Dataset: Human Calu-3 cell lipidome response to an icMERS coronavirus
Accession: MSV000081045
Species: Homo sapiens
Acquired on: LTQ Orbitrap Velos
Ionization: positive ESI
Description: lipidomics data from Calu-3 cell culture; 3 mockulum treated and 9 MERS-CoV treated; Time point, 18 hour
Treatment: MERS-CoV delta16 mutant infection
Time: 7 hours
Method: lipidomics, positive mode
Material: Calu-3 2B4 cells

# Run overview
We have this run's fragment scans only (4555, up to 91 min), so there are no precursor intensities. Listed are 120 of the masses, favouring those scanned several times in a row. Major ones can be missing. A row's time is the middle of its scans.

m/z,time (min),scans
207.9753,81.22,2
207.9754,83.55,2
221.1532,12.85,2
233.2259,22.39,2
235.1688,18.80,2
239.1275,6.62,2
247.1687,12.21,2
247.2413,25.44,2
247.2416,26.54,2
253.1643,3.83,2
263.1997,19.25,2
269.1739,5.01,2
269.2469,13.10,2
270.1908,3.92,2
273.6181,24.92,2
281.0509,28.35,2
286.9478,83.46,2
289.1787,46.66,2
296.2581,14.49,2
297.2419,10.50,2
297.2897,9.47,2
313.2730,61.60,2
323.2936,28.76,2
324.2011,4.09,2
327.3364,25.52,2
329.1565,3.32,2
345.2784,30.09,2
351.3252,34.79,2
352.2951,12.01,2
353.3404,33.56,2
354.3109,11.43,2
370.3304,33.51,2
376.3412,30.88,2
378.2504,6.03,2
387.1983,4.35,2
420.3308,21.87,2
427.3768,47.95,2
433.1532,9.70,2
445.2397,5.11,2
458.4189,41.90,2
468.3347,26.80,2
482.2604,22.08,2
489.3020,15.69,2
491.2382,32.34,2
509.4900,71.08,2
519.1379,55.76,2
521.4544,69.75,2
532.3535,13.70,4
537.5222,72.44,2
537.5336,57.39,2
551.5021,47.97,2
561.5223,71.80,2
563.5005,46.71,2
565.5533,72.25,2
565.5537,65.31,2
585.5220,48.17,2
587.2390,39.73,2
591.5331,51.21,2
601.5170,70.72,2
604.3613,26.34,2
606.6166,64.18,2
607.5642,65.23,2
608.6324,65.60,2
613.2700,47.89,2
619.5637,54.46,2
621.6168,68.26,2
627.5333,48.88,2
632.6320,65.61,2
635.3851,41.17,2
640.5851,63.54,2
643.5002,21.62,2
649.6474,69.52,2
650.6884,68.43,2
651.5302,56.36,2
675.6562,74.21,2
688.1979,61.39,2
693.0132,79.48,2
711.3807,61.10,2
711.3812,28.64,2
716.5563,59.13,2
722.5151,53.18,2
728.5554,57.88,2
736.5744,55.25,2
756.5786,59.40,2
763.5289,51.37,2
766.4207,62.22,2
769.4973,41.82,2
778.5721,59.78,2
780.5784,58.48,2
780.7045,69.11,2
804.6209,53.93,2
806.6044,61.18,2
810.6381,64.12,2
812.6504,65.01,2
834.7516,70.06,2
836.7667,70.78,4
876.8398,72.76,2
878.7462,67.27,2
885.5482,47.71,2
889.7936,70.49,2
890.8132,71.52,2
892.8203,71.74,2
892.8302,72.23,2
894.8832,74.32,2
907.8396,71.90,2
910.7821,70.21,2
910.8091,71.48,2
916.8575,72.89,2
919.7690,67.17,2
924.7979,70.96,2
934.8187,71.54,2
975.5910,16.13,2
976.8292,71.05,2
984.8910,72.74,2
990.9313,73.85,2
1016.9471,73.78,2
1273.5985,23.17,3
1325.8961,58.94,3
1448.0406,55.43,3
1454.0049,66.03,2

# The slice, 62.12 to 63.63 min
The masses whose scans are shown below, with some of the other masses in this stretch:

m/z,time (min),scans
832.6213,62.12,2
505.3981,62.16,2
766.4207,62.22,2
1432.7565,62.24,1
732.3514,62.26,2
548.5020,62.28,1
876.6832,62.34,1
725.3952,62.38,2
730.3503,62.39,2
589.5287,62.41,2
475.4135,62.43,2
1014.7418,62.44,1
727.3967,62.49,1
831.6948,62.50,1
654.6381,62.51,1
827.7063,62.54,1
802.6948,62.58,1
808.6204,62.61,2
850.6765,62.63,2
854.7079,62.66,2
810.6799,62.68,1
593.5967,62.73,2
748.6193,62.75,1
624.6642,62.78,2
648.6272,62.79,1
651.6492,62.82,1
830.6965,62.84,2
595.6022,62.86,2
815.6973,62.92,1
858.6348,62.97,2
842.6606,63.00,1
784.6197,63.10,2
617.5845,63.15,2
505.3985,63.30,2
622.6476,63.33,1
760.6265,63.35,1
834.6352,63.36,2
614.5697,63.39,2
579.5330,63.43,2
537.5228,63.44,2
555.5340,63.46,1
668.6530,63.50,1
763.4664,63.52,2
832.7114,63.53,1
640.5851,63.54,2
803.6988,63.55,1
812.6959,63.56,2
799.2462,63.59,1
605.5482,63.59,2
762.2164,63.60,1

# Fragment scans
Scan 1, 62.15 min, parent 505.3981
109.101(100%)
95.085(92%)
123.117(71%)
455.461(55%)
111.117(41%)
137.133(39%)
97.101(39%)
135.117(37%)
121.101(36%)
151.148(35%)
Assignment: Tentative composition C30H53N2O4+. A better scan would help confirm this. (p = 0.78).
Fragment ions: m/z 151.148 C11H19+ | m/z 137.133 C10H17+ | m/z 135.117 C10H15+ | m/z 123.117 C9H15+ | m/z 121.101 C9H13+ | m/z 111.117 C8H15+ | m/z 109.101 C8H13+ | m/z 97.101 C7H13+ | m/z 95.085 C7H11+

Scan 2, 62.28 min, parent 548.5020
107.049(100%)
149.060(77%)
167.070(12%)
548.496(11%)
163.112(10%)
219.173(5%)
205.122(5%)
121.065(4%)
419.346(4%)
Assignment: [M+NH4]+ of C35H62O3; probably Irganox 1076, CCCCCCCCCCCCCCCCCCOC(=O)CCc1cc(C(C)(C)C)c(O)c(C(C)(C)C)c1 or a near isomer. (p = 0.81).
Fragment ions: m/z 205.122 C13H17O2+ | m/z 167.070 C9H11O3+ | m/z 163.112 C11H15O+ | m/z 149.060 C9H9O2+ | m/z 121.065 C8H9O+ | m/z 107.049 C7H7O+

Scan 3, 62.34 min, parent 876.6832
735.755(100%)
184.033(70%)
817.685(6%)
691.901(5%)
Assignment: Tentative composition C52H95NO7P+. A better scan would help confirm this. Some main peaks are unassigned, so the spectrum may be mixed.

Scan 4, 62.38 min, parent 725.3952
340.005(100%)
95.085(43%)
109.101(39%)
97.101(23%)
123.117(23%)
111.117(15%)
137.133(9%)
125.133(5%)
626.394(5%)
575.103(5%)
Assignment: Small ions: 137.133 C10H17+, 125.133 C9H17+, 123.117 C9H15+, 111.117 C8H15+, 109.101 C8H13+, 97.101 C7H13+, 95.085 C7H11+. No confident formula. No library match.

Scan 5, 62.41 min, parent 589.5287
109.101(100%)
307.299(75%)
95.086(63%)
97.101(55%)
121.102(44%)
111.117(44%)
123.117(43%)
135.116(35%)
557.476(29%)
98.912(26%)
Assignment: Tentative composition C37H69N2O3+. Another ion of the same compound would help confirm this. (p = 0.53).
Fragment ions: m/z 307.299 C21H39O+ | m/z 135.116 C10H15+ | m/z 123.117 C9H15+ | m/z 121.102 C9H13+ | m/z 111.117 C8H15+ | m/z 109.101 C8H13+ | m/z 97.101 C7H13+ | m/z 95.086 C7H11+

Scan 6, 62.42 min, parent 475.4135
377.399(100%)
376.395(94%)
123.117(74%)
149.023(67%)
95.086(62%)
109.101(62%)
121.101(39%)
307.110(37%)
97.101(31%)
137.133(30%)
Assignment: Tentative composition C31H55O3+. A better scan would help confirm this. (p = 0.78).
Fragment ions: m/z 137.133 C10H17+ | m/z 123.117 C9H15+ | m/z 121.101 C9H13+ | m/z 109.101 C8H13+ | m/z 97.101 C7H13+ | m/z 95.086 C7H11+

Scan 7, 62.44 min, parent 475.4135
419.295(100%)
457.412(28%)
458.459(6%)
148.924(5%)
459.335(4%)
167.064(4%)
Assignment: Tentative composition C31H55O3+. A better scan would help confirm this. Some main peaks are unassigned, so the spectrum may be mixed.

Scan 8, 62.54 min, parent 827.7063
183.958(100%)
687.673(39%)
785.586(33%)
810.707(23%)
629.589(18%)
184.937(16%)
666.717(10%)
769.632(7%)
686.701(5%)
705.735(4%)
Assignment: Tentative composition C48H95N2O8+. Another ion of the same compound would help confirm this. Some main peaks are unassigned, so the spectrum may be mixed.

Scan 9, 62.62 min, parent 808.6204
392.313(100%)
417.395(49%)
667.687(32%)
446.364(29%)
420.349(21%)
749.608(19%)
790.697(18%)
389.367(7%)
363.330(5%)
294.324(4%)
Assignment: Tentative composition C47H87NO7P+. A better scan would help confirm this.

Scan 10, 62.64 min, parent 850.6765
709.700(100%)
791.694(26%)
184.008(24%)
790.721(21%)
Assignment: Tentative composition C48H93NNaO9+. Another ion of the same compound would help confirm this.

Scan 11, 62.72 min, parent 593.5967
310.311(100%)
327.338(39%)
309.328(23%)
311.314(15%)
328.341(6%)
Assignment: [M+H]+ of C38H76N2O2; probably CCCCCCCCCCCCCCCCCC(=O)NCCNC(=O)CCCCCCCCCCCCCCCCC or a near isomer. (p = 0.75).
Fragment ions: m/z 327.338 C20H43N2O+ | m/z 310.311 C20H40NO+ | m/z 309.328 C20H41N2+

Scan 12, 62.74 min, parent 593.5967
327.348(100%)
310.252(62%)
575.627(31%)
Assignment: Tentative composition C38H77N2O2+. A better scan would help confirm this. (p = 0.71).
Ranked candidates for C38H76N2O2 [M+H]+: CCCCCCCCCCCCCCCCCC(=O)NCCNC(=O)CCCCCCCCCCCCCCCCC: 0.22 | something else: 0.78

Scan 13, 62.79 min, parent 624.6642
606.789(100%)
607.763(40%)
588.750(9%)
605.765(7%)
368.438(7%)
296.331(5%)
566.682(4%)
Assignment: The ion is C41H86NO2+. A better scan would help confirm this.

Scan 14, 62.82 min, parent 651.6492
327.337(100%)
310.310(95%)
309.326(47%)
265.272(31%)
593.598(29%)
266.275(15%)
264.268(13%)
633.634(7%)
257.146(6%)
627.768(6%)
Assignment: Reads as inorganic or metal-containing ion. A better scan would help confirm this. (p = 0.78)

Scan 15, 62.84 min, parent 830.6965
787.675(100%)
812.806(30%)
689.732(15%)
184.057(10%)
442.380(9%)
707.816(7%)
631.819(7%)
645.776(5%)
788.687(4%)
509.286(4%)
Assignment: The ion is C48H97NO7P+. A better scan would help confirm this.

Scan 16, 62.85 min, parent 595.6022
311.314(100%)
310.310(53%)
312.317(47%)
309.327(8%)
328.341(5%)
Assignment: Tentative composition C38H77N2O2+. The selected precursor is its M+2 isotope peak.

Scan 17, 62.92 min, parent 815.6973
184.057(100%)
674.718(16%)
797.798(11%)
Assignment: Tentative composition C47H96N2O6P+. A better scan would help confirm this. Some main peaks are unassigned, so the spectrum may be mixed.

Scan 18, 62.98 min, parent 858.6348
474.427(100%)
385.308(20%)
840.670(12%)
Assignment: The ion is C51H89NO7P+. A better scan would help confirm this.

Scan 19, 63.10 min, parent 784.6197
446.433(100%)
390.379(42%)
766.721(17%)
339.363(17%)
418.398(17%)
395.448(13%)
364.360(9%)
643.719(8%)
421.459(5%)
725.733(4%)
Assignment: The ion is C45H87NO7P+. A better scan would help confirm this.

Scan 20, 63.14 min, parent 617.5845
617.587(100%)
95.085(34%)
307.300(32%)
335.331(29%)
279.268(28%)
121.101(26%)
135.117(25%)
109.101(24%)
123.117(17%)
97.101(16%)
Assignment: Tentative composition C41H77O3+. A better scan would help confirm this. (p = 0.75).
Fragment ions: m/z 617.587 C41H77O3+ precursor | m/z 335.331 C23H43O+ | m/z 307.300 C21H39O+ | m/z 279.268 C19H35O+ | m/z 135.117 C10H15+ | m/z 123.117 C9H15+ | m/z 121.101 C9H13+ | m/z 109.101 C8H13+ | m/z 97.101 C7H13+ | m/z 95.085 C7H11+

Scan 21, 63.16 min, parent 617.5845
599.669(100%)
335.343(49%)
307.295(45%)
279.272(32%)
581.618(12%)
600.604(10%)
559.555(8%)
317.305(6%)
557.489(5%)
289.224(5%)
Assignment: Tentative composition C41H77O3+. A better scan would help confirm this. Some main peaks are unassigned, so the spectrum may be mixed.

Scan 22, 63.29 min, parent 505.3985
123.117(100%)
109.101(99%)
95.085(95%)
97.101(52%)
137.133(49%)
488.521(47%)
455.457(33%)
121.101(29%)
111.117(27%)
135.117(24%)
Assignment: Tentative composition C30H53N2O4+. A better scan would help confirm this. (p = 0.73).
Fragment ions: m/z 137.133 C10H17+ | m/z 135.117 C10H15+ | m/z 123.117 C9H15+ | m/z 121.101 C9H13+ | m/z 111.117 C8H15+ | m/z 109.101 C8H13+ | m/z 97.101 C7H13+ | m/z 95.085 C7H11+

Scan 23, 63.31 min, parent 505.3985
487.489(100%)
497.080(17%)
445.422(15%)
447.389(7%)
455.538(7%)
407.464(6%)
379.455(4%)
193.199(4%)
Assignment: Tentative composition C30H53N2O4+. A better scan would help confirm this.

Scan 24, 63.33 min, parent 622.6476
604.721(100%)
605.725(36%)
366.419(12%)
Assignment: The ion is C41H84NO2+. A better scan would help confirm this.

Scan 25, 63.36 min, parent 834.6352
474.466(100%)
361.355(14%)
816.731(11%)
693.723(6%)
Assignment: The ion is C49H89NO7P+. A better scan would help confirm this. (p = 0.91).
Fragment ions: m/z 474.466 C32H60NO+

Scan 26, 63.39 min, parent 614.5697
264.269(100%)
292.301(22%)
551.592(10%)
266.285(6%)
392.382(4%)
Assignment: The ion is C37H76NO5+. A better scan would help confirm this. (p = 0.92).
Fragment ions: m/z 292.301 C20H38N+ | m/z 266.285 C18H36N+ | m/z 264.269 C18H34N+

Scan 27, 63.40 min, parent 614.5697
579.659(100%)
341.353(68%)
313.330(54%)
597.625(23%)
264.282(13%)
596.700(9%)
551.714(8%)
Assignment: Tentative composition C37H76NO5+. A better scan would help confirm this. Some main peaks are unassigned, so the spectrum may be mixed.

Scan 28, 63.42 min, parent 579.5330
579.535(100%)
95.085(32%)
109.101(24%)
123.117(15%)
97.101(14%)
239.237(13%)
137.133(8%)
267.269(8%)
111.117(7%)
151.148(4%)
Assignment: Tentative composition C37H71O4+.
Fragment ions: m/z 579.535 C37H71O4+ precursor | m/z 267.269 C18H35O+ | m/z 239.237 C16H31O+ | m/z 151.148 C11H19+ | m/z 137.133 C10H17+ | m/z 123.117 C9H15+ | m/z 111.117 C8H15+ | m/z 109.101 C8H13+ | m/z 97.101 C7H13+ | m/z 95.085 C7H11+

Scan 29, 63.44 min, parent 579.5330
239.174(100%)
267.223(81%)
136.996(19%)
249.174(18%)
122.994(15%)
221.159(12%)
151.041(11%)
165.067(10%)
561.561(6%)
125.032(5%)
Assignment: The ion is C37H71O4+. A better scan would help confirm this.

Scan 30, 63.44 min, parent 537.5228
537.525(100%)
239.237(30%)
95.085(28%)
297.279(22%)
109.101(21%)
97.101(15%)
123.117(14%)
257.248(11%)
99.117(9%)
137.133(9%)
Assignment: Tentative composition C35H69O3+. Another ion of the same compound would help confirm this. (p = 0.59).
Fragment ions: m/z 537.525 C35H69O3+ precursor | m/z 297.279 C19H37O2+ | m/z 257.248 C16H33O2+ | m/z 239.237 C16H31O+ | m/z 137.133 C10H17+ | m/z 123.117 C9H15+ | m/z 109.101 C8H13+ | m/z 99.117 C7H15+ | m/z 97.101 C7H13+ | m/z 95.085 C7H11+

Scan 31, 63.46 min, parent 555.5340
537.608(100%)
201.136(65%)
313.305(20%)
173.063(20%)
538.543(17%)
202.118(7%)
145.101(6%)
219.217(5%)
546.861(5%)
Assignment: Tentative composition C35H71O4+. A better scan would help confirm this.

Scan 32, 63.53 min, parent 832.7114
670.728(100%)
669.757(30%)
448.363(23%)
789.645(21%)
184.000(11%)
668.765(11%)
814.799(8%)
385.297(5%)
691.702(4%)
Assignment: Tentative composition C48H96NO9+. The selected precursor is its M+2 isotope peak.

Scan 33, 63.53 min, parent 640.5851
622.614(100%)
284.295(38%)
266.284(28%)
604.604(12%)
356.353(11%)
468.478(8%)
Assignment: The ion is C39H78NO5+. Some main peaks are unassigned, so the spectrum may be mixed.

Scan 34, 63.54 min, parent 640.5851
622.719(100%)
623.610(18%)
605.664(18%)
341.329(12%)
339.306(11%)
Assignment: Tentative composition C39H78NO5+. Some main peaks are unassigned, so the spectrum may be mixed.

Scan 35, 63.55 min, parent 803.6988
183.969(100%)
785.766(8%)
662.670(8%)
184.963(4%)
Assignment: The ion is C46H96N2O6P+. A better scan would help confirm this.

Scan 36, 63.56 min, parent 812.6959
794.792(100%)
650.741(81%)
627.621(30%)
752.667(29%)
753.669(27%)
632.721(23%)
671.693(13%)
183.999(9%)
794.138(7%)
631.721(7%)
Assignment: The ion is C48H94NO8+. A better scan would help confirm this. Some main peaks are unassigned, so the spectrum may be mixed.

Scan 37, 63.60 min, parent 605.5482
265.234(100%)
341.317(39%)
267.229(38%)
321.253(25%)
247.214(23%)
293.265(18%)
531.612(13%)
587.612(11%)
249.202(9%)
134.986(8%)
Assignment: The ion is C39H73O4+. A better scan would help confirm this.

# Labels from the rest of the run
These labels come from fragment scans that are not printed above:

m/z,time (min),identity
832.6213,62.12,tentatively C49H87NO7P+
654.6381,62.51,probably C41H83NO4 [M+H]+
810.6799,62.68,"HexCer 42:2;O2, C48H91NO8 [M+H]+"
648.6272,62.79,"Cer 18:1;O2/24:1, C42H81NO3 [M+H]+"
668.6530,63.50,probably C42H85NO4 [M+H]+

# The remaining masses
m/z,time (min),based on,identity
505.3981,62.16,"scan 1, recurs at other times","tentatively C30H53N2O4+ (perhaps background, or a peak's tail)"
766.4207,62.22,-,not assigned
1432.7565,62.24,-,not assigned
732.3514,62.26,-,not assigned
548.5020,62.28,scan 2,"likely Irganox 1076 or an isomer, C35H62O3 [M+NH4]+, usually a lab contaminant"
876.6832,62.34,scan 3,tentatively C52H95NO7P+ (the spectrum may be mixed)
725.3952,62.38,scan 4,not assigned
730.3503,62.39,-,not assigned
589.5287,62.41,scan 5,tentatively C37H69N2O3+
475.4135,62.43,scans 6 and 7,tentatively C31H55O3+
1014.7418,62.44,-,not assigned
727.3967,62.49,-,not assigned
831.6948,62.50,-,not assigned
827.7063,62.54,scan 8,tentatively C48H95N2O8+ (the spectrum may be mixed)
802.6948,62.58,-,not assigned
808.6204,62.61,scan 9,tentatively C47H87NO7P+
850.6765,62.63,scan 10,tentatively C48H93NNaO9+
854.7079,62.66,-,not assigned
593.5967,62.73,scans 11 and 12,"likely CCCCCCCCCCCCCCCCCC(=O)NCCNC(=O)CCCCCCCCCCCCCCCCC or an isomer, C38H76N2O2 [M+H]+, usually a lab contaminant"
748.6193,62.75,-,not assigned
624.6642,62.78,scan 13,probably C41H86NO2+
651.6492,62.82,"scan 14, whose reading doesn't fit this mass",not assigned
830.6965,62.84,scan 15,probably C48H97NO7P+
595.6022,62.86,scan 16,perhaps an isotope peak of C38H77N2O2+
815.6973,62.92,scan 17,tentatively C47H96N2O6P+ (the spectrum may be mixed)
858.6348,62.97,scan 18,probably C51H89NO7P+
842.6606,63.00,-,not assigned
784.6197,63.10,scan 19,probably C45H87NO7P+
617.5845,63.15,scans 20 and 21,tentatively C41H77O3+
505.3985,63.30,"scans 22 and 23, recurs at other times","tentatively C30H53N2O4+ (perhaps background, or a peak's tail)"
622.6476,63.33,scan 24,probably C41H84NO2+
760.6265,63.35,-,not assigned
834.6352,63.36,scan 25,probably C49H89NO7P+
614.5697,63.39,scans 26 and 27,probably C37H76NO5+
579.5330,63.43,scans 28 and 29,tentatively C37H71O4+
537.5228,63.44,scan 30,tentatively C35H69O3+
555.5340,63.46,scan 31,tentatively C35H71O4+
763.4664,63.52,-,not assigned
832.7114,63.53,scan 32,perhaps an isotope peak of C48H96NO9+
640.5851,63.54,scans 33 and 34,probably C39H78NO5+ (the spectrum may be mixed)
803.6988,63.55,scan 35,probably C46H96N2O6P+
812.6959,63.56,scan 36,probably C48H94NO8+ (the spectrum may be mixed)
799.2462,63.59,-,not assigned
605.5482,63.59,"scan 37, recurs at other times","probably C39H73O4+ (perhaps background, or a peak's tail)"
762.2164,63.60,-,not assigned